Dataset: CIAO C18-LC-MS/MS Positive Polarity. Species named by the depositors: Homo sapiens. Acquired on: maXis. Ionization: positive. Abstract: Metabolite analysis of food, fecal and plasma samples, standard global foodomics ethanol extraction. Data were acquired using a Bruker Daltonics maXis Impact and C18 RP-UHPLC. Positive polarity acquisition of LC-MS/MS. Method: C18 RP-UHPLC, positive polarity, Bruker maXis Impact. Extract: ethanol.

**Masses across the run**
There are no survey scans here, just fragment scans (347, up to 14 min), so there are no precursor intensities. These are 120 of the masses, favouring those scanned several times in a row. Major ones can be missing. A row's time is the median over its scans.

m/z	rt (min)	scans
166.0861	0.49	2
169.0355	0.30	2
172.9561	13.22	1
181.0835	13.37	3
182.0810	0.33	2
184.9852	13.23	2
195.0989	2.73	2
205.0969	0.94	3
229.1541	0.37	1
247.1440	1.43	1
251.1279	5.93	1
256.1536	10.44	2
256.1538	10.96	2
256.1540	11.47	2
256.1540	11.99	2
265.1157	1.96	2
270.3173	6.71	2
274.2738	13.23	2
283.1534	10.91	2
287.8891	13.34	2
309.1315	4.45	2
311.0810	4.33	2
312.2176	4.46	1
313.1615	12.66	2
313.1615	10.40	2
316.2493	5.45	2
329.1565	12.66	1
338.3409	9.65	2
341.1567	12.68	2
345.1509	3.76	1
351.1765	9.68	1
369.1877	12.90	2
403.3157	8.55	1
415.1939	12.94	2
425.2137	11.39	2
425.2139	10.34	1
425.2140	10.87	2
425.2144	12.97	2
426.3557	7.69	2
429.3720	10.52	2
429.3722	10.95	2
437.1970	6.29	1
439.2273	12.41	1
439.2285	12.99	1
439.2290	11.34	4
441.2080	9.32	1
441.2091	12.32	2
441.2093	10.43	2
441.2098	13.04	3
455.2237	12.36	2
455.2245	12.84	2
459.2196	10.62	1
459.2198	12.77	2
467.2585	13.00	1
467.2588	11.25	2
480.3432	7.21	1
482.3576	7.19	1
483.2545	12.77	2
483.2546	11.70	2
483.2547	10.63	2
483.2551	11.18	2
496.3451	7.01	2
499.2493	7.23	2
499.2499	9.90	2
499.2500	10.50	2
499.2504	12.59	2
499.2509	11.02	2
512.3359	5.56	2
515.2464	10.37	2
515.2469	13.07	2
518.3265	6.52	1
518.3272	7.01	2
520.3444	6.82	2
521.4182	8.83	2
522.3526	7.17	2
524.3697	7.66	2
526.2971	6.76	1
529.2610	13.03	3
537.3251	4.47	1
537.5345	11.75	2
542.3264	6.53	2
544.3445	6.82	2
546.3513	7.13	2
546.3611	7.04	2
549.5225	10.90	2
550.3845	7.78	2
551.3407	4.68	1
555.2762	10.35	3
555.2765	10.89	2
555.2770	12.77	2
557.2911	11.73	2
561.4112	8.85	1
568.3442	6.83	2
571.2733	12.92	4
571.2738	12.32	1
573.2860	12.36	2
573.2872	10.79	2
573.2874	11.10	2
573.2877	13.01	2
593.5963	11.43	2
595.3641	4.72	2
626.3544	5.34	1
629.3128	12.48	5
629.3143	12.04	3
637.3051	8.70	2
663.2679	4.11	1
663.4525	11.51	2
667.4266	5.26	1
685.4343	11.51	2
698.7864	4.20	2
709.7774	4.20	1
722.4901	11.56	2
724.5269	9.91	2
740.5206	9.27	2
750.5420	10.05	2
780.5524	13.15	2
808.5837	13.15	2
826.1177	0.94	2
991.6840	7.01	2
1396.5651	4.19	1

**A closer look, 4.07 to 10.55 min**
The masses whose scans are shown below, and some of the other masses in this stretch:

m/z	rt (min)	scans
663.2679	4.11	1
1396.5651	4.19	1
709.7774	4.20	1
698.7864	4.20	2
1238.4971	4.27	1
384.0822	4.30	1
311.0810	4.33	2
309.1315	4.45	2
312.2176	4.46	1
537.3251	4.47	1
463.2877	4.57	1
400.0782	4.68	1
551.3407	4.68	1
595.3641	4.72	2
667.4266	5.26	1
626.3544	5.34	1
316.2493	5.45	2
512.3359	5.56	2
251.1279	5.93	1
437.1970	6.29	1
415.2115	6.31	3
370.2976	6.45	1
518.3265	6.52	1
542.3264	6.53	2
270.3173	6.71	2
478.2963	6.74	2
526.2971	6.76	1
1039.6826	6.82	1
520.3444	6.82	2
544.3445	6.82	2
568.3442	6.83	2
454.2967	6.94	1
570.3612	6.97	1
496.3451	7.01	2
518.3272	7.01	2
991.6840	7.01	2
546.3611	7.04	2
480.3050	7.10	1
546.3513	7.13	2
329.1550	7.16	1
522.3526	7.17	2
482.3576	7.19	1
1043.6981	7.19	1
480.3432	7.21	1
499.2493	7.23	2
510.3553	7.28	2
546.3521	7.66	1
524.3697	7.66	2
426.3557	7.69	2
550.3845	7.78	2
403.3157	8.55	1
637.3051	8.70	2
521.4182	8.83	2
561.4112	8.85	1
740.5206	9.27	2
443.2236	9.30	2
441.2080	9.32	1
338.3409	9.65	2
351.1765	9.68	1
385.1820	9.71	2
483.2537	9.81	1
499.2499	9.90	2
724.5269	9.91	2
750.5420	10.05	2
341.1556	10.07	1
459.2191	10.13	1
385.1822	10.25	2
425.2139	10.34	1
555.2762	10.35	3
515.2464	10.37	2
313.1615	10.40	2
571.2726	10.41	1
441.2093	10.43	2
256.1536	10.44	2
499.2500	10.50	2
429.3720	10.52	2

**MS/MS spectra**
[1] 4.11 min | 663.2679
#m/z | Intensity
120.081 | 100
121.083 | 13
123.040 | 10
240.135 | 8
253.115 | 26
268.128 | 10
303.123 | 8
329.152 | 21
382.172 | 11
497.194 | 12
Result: Unknown.

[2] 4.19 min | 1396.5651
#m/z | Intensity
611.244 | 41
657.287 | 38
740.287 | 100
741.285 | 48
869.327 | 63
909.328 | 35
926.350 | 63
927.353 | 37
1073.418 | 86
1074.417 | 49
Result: Unknown.

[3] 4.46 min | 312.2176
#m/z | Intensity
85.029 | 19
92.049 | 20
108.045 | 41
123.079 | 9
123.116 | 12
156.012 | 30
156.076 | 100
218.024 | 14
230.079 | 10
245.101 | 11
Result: Ion formula C17H30NO4+; adduct and structure open. A better scan would help confirm this. Much of the strong signal is not assigned to this ion.

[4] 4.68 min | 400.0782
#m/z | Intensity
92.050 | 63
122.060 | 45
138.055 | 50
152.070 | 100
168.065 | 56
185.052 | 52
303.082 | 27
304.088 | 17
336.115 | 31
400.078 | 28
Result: Likely COc1ccnc(CS(=O)(=O)c2nc3ccc(OC(F)F)cc3[nH]2)c1OC (C16H15F2N3O5S, [M+H]+). Class: Benzimidazoles.
Possible structures for C16H15F2N3O5S [M+H]+ (probability): COc1ccnc(CS(=O)(=O)c2nc3ccc(OC(F)F)cc3[nH]2)c1OC, p=0.80 | none of these, p=0.20
Peaks: 336.115: C16H16F2N3O3+ (loss of O2S) | 400.078: C16H16F2N3O5S+ precursor

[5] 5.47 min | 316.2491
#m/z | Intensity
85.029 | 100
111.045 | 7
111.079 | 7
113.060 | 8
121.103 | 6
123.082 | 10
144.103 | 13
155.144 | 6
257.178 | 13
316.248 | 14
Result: [M+H]+ of CAR 10:0, C17H33NO4 (rule-based lipid annotation). Branching and the place of the chain on the backbone are not determined.
Peaks: 85.029: C4H5O2+ | 111.045: C6H7O2+ | 111.079: C7H11O+ | 113.060: C6H9O2+ | 144.103: C7H14NO2+ | 155.144: C10H19O+ | 257.178: C14H25O4+ (loss of C3H9N) | 316.248: C17H34NO4+ precursor

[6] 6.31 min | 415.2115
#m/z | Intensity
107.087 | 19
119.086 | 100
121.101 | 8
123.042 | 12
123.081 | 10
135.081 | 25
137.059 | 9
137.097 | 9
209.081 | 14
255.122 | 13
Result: Ion formula C24H31O6+; adduct and structure open. A better scan would help confirm this.
Peaks: 107.087: C8H11+ | 119.086: C9H11+ | 121.101: C9H13+ | 135.081: C9H11O+ | 137.097: C9H13O+

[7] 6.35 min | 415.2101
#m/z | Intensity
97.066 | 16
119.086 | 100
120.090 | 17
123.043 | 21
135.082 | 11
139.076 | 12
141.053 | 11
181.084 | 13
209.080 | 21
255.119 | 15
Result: Best ion formula, uncertain: C24H31O6+. A better scan would help confirm this.
Peaks: 97.066: C6H9O+ | 119.086: C9H11+ | 135.082: C9H11O+ | 139.076: C8H11O2+ | 141.053: C7H9O3+

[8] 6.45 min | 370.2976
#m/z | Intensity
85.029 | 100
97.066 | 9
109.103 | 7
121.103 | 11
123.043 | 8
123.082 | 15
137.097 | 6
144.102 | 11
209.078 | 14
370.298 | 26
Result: Best ion formula, uncertain: C21H40NO4+.
Peaks: 85.029: C4H5O2+ | 97.066: C6H9O+ | 109.103: C8H13+ | 121.103: C9H13+ | 137.097: C9H13O+ | 144.102: C7H14NO2+ | 370.298: C21H40NO4+ precursor

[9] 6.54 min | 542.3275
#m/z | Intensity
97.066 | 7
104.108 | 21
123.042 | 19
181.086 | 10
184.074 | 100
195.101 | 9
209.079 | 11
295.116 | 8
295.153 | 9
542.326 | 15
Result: Likely formula C28H48NO7P ([M+H]+, ion C28H49NO7P+). Class: Glycerophospholipids.
Peaks: 97.066: C6H9O+ | 104.108: C5H14NO+ | 542.326: C28H49NO7P+ precursor

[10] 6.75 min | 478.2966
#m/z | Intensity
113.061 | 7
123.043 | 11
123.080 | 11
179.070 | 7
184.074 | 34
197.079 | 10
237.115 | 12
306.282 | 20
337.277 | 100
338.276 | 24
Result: Best ion formula, uncertain: C23H45NO7P+. Class: Glycerophospholipids.
Peaks: 113.061: C6H9O2+ | 306.282: C20H36NO+ | 337.277: C21H37O3+

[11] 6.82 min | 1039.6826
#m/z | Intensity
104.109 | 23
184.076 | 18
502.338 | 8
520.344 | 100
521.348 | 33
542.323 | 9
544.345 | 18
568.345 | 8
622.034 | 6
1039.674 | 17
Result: Ion formula C52H101N2O14P2+; adduct and structure open. This ion alone may not settle the call. Much of the strong signal is not assigned to this ion.

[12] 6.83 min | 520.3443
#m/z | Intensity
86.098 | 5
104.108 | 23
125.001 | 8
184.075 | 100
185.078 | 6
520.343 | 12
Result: C26H50NO7P, seen as [M+H]+: LPC 18:2. Compound class: lysophosphatidylcholine.
Peaks: 86.098: C5H12N+ | 104.108: C5H14NO+ | 125.001: C2H6O4P+ | 520.343: C26H51NO7P+ precursor

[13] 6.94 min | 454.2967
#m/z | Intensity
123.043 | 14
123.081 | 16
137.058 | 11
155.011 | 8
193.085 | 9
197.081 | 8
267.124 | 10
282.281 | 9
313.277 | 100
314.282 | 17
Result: A weak lead: LPE 16:0, C21H44NO7P, [M+H]+.
Peaks: 282.281: C18H36NO+ | 313.277: C19H37O3+

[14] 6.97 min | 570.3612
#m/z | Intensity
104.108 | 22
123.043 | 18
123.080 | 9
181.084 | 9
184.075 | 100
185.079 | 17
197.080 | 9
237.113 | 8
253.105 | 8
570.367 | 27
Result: Probably LPC 22:5, C30H52NO7P, as [M+H]+. A better scan would help confirm this.
Peaks: 104.108: C5H14NO+

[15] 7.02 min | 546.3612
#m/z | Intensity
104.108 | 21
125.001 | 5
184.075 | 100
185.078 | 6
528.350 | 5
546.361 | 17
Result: Probably LPC 20:3, C28H52NO7P, as [M+H]+.
Peaks: 104.108: C5H14NO+ | 125.001: C2H6O4P+ | 528.350: C28H51NO6P+ (loss of H2O) | 546.361: C28H53NO7P+ precursor

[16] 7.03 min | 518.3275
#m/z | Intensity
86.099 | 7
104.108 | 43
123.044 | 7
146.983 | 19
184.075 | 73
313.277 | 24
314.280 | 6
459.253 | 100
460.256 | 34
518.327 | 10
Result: Probably LPC 16:0, C24H50NO7P, as [M+Na]+.
Peaks: 104.108: C5H14NO+ | 459.253: C21H41NaO7P+ (loss of C3H9N) | 518.327: C24H50NNaO7P+ precursor

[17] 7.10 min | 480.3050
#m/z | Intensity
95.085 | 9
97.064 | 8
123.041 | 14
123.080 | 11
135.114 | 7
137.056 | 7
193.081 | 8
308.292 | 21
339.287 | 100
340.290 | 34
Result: Probably LPE 18:1, C23H46NO7P, as [M+H]+.
Peaks: 95.085: C7H11+ | 97.064: C6H9O+ | 308.292: C20H38NO+ | 339.287: C21H39O3+

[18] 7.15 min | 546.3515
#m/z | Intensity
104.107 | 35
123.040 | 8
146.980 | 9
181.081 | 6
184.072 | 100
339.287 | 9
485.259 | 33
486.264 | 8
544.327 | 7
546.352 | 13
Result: A weak lead: LPC 20:3, C28H52NO7P, [M+H]+.
Peaks: 104.107: C5H14NO+ | 184.072: C5H15NO4P+ | 339.287: C21H39O3+ | 546.352: C28H53NO7P+ precursor

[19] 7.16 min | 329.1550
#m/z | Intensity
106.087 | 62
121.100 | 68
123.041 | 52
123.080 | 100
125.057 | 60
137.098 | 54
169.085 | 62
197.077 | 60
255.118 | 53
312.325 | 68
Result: Small ions: 106.087 C4H12NO2+.

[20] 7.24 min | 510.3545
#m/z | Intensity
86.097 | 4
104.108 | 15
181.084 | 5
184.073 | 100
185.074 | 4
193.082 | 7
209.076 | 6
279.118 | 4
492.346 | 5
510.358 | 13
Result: Fragments are those of a lysophosphatidylcholine. Mass fits LPC 17:0, C25H52NO7P, as [M+H]+.
Peaks: 86.097: C5H12N+ | 104.108: C5H14NO+ | 184.073: C5H15NO4P+ | 492.346: C25H51NO6P+ (loss of H2O) | 510.358: C25H53NO7P+ precursor

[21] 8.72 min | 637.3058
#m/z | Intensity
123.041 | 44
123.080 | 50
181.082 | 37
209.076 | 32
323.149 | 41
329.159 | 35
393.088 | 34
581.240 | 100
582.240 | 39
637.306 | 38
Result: Precursor loses C4H8 to 581.240. Candidate ion formulas, none certain: C27H50NaO15+ 0.08.

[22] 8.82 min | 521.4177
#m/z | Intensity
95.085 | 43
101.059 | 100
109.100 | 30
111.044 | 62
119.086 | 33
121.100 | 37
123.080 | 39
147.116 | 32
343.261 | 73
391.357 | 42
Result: Candidate ion formulas, none certain: C27H57N2O7+ 0.34.

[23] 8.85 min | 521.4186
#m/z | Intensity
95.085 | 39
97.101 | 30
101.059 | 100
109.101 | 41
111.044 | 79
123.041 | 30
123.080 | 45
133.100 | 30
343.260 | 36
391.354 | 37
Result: Small ions: 97.101 C7H13+. Candidate ion formulas, none certain: C27H57N2O7+ 0.17.

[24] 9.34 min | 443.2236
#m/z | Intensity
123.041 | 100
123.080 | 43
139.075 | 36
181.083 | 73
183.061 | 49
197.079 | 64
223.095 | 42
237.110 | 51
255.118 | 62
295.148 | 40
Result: Best ion formula, uncertain: C20H36NaO9+. A better scan would help confirm this.

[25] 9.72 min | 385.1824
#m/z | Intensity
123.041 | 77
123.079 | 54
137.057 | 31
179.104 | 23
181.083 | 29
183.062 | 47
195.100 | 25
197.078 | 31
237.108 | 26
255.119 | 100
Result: No annotation.

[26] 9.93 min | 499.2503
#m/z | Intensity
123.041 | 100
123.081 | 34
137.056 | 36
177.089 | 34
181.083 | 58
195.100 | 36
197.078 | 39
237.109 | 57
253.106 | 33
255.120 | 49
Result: Candidate ion formulas, none certain: C23H40NaO10+ 0.11.

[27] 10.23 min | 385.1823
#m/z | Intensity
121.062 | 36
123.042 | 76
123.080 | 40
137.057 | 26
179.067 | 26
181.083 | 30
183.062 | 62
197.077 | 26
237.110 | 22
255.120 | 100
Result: Candidate ion formulas, none certain: C17H30NaO8+ 0.09.

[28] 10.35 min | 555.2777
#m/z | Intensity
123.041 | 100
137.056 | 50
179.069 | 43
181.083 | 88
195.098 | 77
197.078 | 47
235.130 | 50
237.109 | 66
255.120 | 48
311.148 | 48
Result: Candidate ion formulas, none certain: C26H44NaO11+ 0.12.

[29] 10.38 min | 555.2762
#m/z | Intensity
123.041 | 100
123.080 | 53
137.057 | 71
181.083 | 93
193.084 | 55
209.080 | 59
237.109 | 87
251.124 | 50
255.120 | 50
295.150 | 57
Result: Candidate ion formulas, none certain: C26H44NaO11+ 0.11.

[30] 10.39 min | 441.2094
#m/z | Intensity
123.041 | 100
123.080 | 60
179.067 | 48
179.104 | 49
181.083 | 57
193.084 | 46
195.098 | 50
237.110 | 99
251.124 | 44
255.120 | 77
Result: Best ion formula, uncertain: C20H34NaO9+. A better scan would help confirm this.
Peaks: 179.104: C9H16NaO2+ | 251.124: C12H20NaO4+

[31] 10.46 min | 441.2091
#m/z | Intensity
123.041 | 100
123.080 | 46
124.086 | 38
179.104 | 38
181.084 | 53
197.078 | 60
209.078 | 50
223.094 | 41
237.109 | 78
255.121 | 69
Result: Likely formula C20H34O9 ([M+Na]+, ion C20H34NaO9+). A better scan would help confirm this.
Peaks: 179.104: C9H16NaO2+ | 223.094: C10H16NaO4+

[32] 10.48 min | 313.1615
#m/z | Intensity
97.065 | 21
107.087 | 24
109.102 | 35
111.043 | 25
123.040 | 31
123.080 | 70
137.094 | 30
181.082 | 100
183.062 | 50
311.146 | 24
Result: Best ion formula, uncertain: C14H26NaO6+. This ion alone may not settle the call.
Peaks: 97.065: C6H9O+ | 107.087: C8H11+ | 109.102: C8H13+

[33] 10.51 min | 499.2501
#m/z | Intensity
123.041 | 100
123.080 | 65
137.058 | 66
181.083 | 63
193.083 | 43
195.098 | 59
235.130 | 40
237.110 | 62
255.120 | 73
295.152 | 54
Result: Best ion formula, uncertain: C23H40NaO10+.
Peaks: 235.130: C12H20NaO3+

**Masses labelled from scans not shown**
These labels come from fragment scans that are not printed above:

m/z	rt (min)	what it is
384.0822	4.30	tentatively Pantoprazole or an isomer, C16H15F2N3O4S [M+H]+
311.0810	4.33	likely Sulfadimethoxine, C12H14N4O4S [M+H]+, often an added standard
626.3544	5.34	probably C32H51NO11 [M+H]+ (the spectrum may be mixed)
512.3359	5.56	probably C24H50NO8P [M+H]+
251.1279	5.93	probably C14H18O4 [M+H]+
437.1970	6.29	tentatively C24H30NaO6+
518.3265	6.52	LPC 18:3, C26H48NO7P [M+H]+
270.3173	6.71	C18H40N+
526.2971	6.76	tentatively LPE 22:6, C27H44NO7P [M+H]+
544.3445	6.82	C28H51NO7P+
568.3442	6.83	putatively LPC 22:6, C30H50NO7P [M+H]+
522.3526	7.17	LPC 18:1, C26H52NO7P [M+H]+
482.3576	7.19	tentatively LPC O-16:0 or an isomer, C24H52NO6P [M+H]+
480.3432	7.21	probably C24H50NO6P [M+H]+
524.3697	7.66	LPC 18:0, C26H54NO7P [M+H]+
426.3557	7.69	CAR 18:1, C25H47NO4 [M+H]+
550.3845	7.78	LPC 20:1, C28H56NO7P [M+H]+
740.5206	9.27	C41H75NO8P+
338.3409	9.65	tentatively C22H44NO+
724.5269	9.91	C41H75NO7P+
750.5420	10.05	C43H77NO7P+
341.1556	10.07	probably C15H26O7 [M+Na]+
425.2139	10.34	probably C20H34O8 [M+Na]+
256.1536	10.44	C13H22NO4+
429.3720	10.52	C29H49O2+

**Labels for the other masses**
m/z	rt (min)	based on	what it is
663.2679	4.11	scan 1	unlabelled
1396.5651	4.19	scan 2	unlabelled
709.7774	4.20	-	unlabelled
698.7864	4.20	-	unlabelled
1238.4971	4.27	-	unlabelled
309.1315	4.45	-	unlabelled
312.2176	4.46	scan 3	probably C17H30NO4+ (the spectrum may be mixed)
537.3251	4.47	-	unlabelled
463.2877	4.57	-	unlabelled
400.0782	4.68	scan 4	likely COc1ccnc(CS(=O)(=O)c2nc3ccc(OC(F)F)cc3[nH]2)c1OC, C16H15F2N3O5S [M+H]+
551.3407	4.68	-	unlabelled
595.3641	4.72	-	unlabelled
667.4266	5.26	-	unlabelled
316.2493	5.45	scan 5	CAR 10:0, C17H33NO4 [M+H]+
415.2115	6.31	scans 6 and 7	probably C24H31O6+
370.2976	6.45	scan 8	tentatively C21H40NO4+
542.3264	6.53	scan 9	probably C28H48NO7P [M+H]+
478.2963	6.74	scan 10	tentatively C23H45NO7P+
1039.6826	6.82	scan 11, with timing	probably [2M+H]+ of the molecule that gives 520.3444 (putatively LPC 18:2)
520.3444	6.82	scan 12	putatively LPC 18:2, C26H50NO7P [M+H]+
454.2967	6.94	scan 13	tentatively LPE 16:0, C21H44NO7P [M+H]+
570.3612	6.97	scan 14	likely LPC 22:5, C30H52NO7P [M+H]+
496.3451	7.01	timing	probably [M+H]+ of the molecule that gives 518.3272 (likely LPC 16:0)
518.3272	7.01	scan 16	likely LPC 16:0, C24H50NO7P [M+Na]+
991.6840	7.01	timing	probably [2M+H]+ of the molecule that gives 518.3272 (likely LPC 16:0)
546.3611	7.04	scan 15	likely LPC 20:3, C28H52NO7P [M+H]+
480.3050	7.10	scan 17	likely LPE 18:1, C23H46NO7P [M+H]+
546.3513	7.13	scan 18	tentatively LPC 20:3, C28H52NO7P [M+H]+
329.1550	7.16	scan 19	unlabelled
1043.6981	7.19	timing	probably [2M+H]+ of the molecule that gives 522.3526 (LPC 18:1)
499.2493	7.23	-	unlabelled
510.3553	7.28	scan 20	LPC 17:0, C25H52NO7P [M+H]+
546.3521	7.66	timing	probably [M+Na]+ of the molecule that gives 524.3697 (LPC 18:0)
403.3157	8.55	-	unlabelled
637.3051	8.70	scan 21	unlabelled
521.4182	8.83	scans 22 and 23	unlabelled
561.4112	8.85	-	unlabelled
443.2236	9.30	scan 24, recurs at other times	tentatively C20H36NaO9+ (perhaps background, or a peak's tail)
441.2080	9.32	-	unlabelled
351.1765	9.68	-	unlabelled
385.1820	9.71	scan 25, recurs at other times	unlabelled (perhaps background, or a peak's tail)
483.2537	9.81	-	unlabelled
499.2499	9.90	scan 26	unlabelled
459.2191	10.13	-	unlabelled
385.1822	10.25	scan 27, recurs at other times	unlabelled (perhaps background, or a peak's tail)
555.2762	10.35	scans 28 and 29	unlabelled
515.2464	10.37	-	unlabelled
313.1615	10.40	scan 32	tentatively C14H26NaO6+
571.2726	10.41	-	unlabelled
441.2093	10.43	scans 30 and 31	probably C20H34O9 [M+Na]+
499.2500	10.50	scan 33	tentatively C23H40NaO10+

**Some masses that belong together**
- At 6.82 min, 2 masses probably come from one molecule, putatively LPC 18:2 (C26H50NO7P): 520.3444 [M+H]+ and 1039.6826 [2M+H]+.
- At 7.01 min, 3 masses probably come from one molecule, likely LPC 16:0 (C24H50NO7P): 518.3272 [M+Na]+, 496.3451 [M+H]+ and 991.6840 [2M+H]+.
- At 7.17 min, 2 masses probably come from one molecule, LPC 18:1 (C26H52NO7P): 522.3526 [M+H]+ and 1043.6981 [2M+H]+.
- At 7.66 min, 2 masses probably come from one molecule, LPC 18:0 (C26H54NO7P): 524.3697 [M+H]+ and 546.3521 [M+Na]+.